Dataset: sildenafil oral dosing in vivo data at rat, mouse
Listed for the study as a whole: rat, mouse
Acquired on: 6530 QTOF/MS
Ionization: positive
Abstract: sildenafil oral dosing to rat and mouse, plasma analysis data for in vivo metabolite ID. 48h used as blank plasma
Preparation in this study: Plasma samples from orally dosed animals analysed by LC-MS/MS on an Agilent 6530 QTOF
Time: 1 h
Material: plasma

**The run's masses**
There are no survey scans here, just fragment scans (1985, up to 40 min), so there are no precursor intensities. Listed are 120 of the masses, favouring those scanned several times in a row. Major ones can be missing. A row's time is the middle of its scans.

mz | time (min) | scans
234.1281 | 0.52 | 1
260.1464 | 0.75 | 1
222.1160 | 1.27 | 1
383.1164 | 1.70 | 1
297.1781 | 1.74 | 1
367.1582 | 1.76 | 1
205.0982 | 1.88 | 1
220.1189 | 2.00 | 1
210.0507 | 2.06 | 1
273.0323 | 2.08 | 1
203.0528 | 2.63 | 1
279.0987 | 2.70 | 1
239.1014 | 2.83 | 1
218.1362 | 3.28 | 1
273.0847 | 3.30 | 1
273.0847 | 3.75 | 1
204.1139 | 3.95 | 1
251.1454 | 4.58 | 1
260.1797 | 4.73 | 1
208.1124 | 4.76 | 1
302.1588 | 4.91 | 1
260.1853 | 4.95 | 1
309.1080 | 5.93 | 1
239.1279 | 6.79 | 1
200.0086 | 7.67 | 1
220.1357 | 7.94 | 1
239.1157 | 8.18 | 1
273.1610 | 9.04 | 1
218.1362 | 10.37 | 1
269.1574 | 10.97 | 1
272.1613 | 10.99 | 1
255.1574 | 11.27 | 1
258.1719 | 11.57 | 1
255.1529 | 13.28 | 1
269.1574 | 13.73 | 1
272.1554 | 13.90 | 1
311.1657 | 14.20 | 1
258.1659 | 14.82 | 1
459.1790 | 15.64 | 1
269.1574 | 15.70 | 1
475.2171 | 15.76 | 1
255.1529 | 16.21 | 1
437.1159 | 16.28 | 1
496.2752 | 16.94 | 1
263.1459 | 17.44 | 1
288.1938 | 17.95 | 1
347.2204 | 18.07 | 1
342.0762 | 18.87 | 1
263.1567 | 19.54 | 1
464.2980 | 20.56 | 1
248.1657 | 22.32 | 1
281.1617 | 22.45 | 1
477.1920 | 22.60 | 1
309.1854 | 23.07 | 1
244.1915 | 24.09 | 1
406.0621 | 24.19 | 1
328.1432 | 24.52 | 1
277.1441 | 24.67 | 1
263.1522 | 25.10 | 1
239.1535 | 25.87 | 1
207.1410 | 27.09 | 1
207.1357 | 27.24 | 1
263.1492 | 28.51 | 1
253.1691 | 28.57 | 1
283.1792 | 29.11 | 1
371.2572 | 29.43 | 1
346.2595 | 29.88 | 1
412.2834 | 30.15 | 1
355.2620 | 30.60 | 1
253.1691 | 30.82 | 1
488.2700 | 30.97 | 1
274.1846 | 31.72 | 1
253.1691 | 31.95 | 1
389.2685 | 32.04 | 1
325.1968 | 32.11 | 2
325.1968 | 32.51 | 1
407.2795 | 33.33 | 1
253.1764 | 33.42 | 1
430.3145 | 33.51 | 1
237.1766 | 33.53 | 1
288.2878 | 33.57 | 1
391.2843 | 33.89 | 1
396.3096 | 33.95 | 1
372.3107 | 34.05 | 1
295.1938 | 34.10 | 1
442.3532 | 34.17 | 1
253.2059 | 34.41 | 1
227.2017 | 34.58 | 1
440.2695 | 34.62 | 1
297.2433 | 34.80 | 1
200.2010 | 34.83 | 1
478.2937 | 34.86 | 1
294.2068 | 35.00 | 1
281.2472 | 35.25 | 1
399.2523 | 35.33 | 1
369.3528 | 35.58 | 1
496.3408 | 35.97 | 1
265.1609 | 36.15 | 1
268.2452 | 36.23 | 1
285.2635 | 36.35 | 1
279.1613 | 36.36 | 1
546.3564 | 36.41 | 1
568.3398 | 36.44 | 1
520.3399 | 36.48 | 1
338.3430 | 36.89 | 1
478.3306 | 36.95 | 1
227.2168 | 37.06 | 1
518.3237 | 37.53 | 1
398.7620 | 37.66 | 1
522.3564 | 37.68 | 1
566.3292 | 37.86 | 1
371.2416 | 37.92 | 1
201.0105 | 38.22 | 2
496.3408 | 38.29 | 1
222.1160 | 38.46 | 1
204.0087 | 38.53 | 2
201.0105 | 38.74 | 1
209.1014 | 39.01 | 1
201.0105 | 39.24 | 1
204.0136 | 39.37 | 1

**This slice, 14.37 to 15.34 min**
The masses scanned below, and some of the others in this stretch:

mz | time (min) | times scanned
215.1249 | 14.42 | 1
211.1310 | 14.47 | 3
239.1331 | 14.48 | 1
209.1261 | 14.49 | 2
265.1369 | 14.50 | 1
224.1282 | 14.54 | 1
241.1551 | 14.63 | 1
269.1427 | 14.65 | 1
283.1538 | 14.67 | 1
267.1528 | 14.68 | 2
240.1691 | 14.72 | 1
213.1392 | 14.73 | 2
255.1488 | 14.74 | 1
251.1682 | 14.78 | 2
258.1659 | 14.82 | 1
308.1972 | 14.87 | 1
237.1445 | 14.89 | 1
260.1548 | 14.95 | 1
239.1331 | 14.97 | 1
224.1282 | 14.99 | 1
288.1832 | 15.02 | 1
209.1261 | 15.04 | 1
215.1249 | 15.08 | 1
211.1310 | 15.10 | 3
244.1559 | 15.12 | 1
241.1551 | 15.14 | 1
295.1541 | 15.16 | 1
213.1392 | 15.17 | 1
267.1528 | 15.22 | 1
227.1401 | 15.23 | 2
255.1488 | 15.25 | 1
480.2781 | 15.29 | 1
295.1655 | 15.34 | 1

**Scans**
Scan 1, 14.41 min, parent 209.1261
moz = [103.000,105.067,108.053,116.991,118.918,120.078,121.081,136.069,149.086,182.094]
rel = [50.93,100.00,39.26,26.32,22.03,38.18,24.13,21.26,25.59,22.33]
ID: The ion at 105.067 would be the monomer if this is a proton-bound dimer. No confident formula. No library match.

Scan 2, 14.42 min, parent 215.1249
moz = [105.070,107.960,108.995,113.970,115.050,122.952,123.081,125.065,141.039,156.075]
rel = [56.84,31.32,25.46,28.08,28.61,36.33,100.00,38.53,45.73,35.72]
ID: No confident formula. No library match.

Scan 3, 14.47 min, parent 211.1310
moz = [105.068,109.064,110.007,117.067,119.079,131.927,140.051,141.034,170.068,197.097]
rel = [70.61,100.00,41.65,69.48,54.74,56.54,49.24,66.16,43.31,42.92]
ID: Best ion formula, uncertain: C10H20NaO3+. Much of the strong signal is not assigned to this ion.

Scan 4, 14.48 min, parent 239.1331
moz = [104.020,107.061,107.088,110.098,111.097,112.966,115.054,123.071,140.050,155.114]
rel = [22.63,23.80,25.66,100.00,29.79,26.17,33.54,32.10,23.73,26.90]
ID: No confident formula. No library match.

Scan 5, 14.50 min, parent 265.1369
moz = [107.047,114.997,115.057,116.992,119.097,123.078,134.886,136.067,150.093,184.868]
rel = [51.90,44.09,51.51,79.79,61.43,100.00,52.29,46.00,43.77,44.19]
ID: No confident formula. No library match.

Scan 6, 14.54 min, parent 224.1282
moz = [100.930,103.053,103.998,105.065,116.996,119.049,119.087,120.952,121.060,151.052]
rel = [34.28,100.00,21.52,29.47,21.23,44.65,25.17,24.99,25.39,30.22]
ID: Best ion formula, uncertain: C12H18NO3+. A better scan would help confirm this. Much of the strong signal is not assigned to this ion.

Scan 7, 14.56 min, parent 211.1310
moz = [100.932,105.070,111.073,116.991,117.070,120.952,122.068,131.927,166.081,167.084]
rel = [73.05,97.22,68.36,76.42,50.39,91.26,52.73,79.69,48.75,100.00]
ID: No confident formula. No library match.

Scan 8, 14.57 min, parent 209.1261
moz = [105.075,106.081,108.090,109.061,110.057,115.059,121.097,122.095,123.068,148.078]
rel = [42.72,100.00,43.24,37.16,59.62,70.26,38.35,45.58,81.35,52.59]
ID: Low-mass fragments fit 121.097 C4H13N2O2+. No confident formula. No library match.

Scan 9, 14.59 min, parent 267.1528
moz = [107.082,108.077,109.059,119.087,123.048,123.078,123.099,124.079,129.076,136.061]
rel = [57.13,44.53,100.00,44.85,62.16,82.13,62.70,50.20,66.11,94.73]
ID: No confident formula. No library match.

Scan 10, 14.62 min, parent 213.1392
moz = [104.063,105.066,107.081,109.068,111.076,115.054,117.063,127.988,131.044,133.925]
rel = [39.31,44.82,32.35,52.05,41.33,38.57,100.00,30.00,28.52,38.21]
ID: Low-mass fragments fit 115.054 C9H7+, 107.081 C3H11N2O2+. No confident formula. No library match.

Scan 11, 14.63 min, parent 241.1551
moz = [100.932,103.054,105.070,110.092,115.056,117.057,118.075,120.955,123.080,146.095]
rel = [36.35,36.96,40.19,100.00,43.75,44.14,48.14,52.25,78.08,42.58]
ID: Best ion formula, uncertain: C12H21N2O3+. Much of the strong signal is not assigned to this ion.

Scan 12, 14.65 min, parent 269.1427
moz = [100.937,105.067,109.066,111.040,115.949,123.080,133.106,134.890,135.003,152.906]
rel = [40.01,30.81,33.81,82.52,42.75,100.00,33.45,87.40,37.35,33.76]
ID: No confident formula. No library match.

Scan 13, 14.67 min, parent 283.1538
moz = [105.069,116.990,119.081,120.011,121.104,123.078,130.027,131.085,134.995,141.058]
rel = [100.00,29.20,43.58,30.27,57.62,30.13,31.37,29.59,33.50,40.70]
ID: Best ion formula, uncertain: C15H23O5+. A better scan would help confirm this. Much of the strong signal is not assigned to this ion.

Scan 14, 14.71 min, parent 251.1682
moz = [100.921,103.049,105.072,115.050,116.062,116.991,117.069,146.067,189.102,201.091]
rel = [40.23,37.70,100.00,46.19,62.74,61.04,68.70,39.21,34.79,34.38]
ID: No confident formula. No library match.

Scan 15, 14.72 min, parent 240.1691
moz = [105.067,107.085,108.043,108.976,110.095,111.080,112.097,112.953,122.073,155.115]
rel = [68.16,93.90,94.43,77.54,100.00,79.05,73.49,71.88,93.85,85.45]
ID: Low-mass fragments fit 111.080 C7H11O+. No confident formula. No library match.

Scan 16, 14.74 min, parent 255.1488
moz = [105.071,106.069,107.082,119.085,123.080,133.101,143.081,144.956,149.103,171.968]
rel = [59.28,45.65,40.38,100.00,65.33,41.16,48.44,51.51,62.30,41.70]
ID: Low-mass fragments fit 133.101 C10H13+, 107.082 C3H11N2O2+. No confident formula. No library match.

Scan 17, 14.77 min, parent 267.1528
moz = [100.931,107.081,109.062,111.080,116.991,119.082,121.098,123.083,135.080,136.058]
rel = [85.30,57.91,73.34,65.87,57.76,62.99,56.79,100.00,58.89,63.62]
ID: Low-mass fragments fit 135.080 C9H11O+, 111.080 C7H11O+. No confident formula. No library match.

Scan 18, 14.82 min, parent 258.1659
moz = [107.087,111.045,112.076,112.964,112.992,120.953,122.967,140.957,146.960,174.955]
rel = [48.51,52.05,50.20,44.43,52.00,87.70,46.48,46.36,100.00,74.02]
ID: Low-mass fragments fit 112.076 C6H10NO+. No confident formula. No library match.

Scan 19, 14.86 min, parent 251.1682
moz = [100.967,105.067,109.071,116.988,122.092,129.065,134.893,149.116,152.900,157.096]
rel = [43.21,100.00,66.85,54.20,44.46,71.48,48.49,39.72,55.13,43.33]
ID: No confident formula. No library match.

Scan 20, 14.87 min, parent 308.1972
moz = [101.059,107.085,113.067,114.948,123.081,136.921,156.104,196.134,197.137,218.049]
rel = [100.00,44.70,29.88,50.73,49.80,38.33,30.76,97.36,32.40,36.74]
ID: Best ion formula, uncertain: C16H26N3O3+. Much of the strong signal is not assigned to this ion.

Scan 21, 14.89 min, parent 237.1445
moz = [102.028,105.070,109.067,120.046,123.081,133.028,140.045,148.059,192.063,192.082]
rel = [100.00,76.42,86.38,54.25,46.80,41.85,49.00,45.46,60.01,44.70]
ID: No confident formula. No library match.

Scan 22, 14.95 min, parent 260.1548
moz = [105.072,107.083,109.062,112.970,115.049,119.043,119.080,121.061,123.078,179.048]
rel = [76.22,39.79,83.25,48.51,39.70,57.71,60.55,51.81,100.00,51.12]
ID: No confident formula. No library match.

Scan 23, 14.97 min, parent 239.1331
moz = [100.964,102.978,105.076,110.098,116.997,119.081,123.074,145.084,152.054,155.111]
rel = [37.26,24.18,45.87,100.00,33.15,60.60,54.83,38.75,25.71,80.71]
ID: No confident formula. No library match.

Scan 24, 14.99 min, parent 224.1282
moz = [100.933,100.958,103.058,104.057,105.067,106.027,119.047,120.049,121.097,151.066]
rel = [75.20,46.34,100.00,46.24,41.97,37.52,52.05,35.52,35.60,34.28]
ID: Composition C12H18NO3+; not identified further. A better scan would help confirm this. Much of the strong signal is not assigned to this ion.

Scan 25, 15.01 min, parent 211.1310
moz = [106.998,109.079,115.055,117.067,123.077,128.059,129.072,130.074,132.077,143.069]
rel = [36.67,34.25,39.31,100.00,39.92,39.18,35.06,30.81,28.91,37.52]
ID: Best ion formula, uncertain: C10H20NaO3+. Much of the strong signal is not assigned to this ion.

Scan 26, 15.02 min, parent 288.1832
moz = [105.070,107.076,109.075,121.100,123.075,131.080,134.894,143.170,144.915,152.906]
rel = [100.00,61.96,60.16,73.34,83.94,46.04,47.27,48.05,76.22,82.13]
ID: No confident formula. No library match.

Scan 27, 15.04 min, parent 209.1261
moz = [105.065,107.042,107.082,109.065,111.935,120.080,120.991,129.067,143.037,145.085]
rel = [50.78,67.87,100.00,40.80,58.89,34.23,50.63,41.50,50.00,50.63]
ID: The ion at 105.065 would be the monomer if this is a proton-bound dimer. Low-mass fragments fit 107.082 C3H11N2O2+. No confident formula. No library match.

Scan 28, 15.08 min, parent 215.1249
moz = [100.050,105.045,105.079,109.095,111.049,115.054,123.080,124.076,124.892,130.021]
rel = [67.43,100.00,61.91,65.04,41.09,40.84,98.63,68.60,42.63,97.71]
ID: No confident formula. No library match.

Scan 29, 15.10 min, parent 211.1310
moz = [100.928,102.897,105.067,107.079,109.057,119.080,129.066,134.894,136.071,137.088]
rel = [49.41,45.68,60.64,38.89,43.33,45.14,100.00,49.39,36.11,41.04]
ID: No confident formula. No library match.

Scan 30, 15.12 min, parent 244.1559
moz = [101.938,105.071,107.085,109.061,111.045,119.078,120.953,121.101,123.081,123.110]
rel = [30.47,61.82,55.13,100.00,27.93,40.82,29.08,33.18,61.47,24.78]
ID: Low-mass fragments fit 121.101 C9H13+. No confident formula. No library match.

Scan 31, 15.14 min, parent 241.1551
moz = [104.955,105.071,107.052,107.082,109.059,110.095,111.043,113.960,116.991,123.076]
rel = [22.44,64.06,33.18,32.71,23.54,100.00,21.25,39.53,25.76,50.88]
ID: Best ion formula, uncertain: C12H21N2O3+. Much of the strong signal is not assigned to this ion.

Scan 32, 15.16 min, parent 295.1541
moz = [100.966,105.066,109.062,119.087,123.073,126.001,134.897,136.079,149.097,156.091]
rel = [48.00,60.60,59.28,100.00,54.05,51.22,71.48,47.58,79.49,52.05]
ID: Mass differences fit C6H10O4 to 149.097. Low-mass fragments fit 105.066 C3H9N2O2+. No confident formula. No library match.

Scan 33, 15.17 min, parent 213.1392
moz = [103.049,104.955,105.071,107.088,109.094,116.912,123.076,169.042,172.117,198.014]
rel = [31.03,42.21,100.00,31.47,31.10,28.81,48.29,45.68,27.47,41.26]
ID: Best ion formula, uncertain: C14H17N2+. Much of the strong signal is not assigned to this ion.

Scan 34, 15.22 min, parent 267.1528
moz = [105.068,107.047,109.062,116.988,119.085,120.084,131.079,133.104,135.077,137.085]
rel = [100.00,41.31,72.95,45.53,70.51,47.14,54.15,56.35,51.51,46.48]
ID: Low-mass fragments fit 119.085 C9H11+. No confident formula. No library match.

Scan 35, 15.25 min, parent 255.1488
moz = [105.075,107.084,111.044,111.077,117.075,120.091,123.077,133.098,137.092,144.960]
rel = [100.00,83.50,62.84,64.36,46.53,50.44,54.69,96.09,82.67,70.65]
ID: No confident formula. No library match.

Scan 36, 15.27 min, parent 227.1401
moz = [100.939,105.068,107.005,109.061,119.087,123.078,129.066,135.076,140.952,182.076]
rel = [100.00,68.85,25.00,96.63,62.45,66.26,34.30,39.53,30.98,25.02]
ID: Low-mass fragments fit 129.066 C5H9N2O2+. No confident formula. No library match.

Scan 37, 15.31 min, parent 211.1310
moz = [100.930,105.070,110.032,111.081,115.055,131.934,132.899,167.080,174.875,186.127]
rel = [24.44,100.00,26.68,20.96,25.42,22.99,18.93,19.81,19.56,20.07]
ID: No confident formula. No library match.

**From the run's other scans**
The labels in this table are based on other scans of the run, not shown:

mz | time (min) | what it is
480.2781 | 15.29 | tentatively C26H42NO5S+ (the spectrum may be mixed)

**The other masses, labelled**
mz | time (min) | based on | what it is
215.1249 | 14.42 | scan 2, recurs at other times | unassigned (perhaps background, or a peak's tail)
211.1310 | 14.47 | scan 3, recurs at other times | tentatively C10H20NaO3+ (the spectrum may be mixed) (perhaps background, or a peak's tail)
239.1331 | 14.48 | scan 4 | unassigned
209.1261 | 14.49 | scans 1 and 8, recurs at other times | unassigned (perhaps background, or a peak's tail)
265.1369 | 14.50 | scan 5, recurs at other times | unassigned (perhaps background, or a peak's tail)
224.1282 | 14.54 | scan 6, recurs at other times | tentatively C12H18NO3+ (the spectrum may be mixed) (perhaps background, or a peak's tail)
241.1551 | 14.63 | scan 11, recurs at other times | tentatively C12H21N2O3+ (the spectrum may be mixed) (perhaps background, or a peak's tail)
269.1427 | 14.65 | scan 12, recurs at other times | unassigned (perhaps background, or a peak's tail)
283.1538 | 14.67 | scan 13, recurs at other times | tentatively C15H23O5+ (the spectrum may be mixed) (perhaps background, or a peak's tail)
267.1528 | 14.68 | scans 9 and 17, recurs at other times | unassigned (perhaps background, or a peak's tail)
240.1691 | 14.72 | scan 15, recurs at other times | unassigned (perhaps background, or a peak's tail)
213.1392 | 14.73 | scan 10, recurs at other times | unassigned (perhaps background, or a peak's tail)
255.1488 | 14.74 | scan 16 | unassigned
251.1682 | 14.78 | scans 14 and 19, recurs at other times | unassigned (perhaps background, or a peak's tail)
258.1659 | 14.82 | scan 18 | unassigned
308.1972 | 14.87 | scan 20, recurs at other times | tentatively C16H26N3O3+ (the spectrum may be mixed) (perhaps background, or a peak's tail)
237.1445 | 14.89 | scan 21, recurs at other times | unassigned (perhaps background, or a peak's tail)
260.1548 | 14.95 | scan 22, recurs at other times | unassigned (perhaps background, or a peak's tail)
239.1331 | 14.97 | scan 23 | unassigned
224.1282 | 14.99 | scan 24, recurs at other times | probably C12H18NO3+ (the spectrum may be mixed) (perhaps background, or a peak's tail)
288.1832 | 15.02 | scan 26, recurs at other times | unassigned (perhaps background, or a peak's tail)
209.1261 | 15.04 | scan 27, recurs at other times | unassigned (perhaps background, or a peak's tail)
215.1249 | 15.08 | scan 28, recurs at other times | unassigned (perhaps background, or a peak's tail)
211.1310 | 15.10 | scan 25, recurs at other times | tentatively C10H20NaO3+ (the spectrum may be mixed) (perhaps background, or a peak's tail)
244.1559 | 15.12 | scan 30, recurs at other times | unassigned (perhaps background, or a peak's tail)
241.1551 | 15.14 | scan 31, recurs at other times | tentatively C12H21N2O3+ (the spectrum may be mixed) (perhaps background, or a peak's tail)
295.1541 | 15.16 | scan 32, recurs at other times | unassigned (perhaps background, or a peak's tail)
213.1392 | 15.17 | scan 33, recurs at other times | tentatively C14H17N2+ (the spectrum may be mixed) (perhaps background, or a peak's tail)
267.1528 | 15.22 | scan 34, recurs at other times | unassigned (perhaps background, or a peak's tail)
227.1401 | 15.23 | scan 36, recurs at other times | unassigned (perhaps background, or a peak's tail)
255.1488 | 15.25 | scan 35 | unassigned
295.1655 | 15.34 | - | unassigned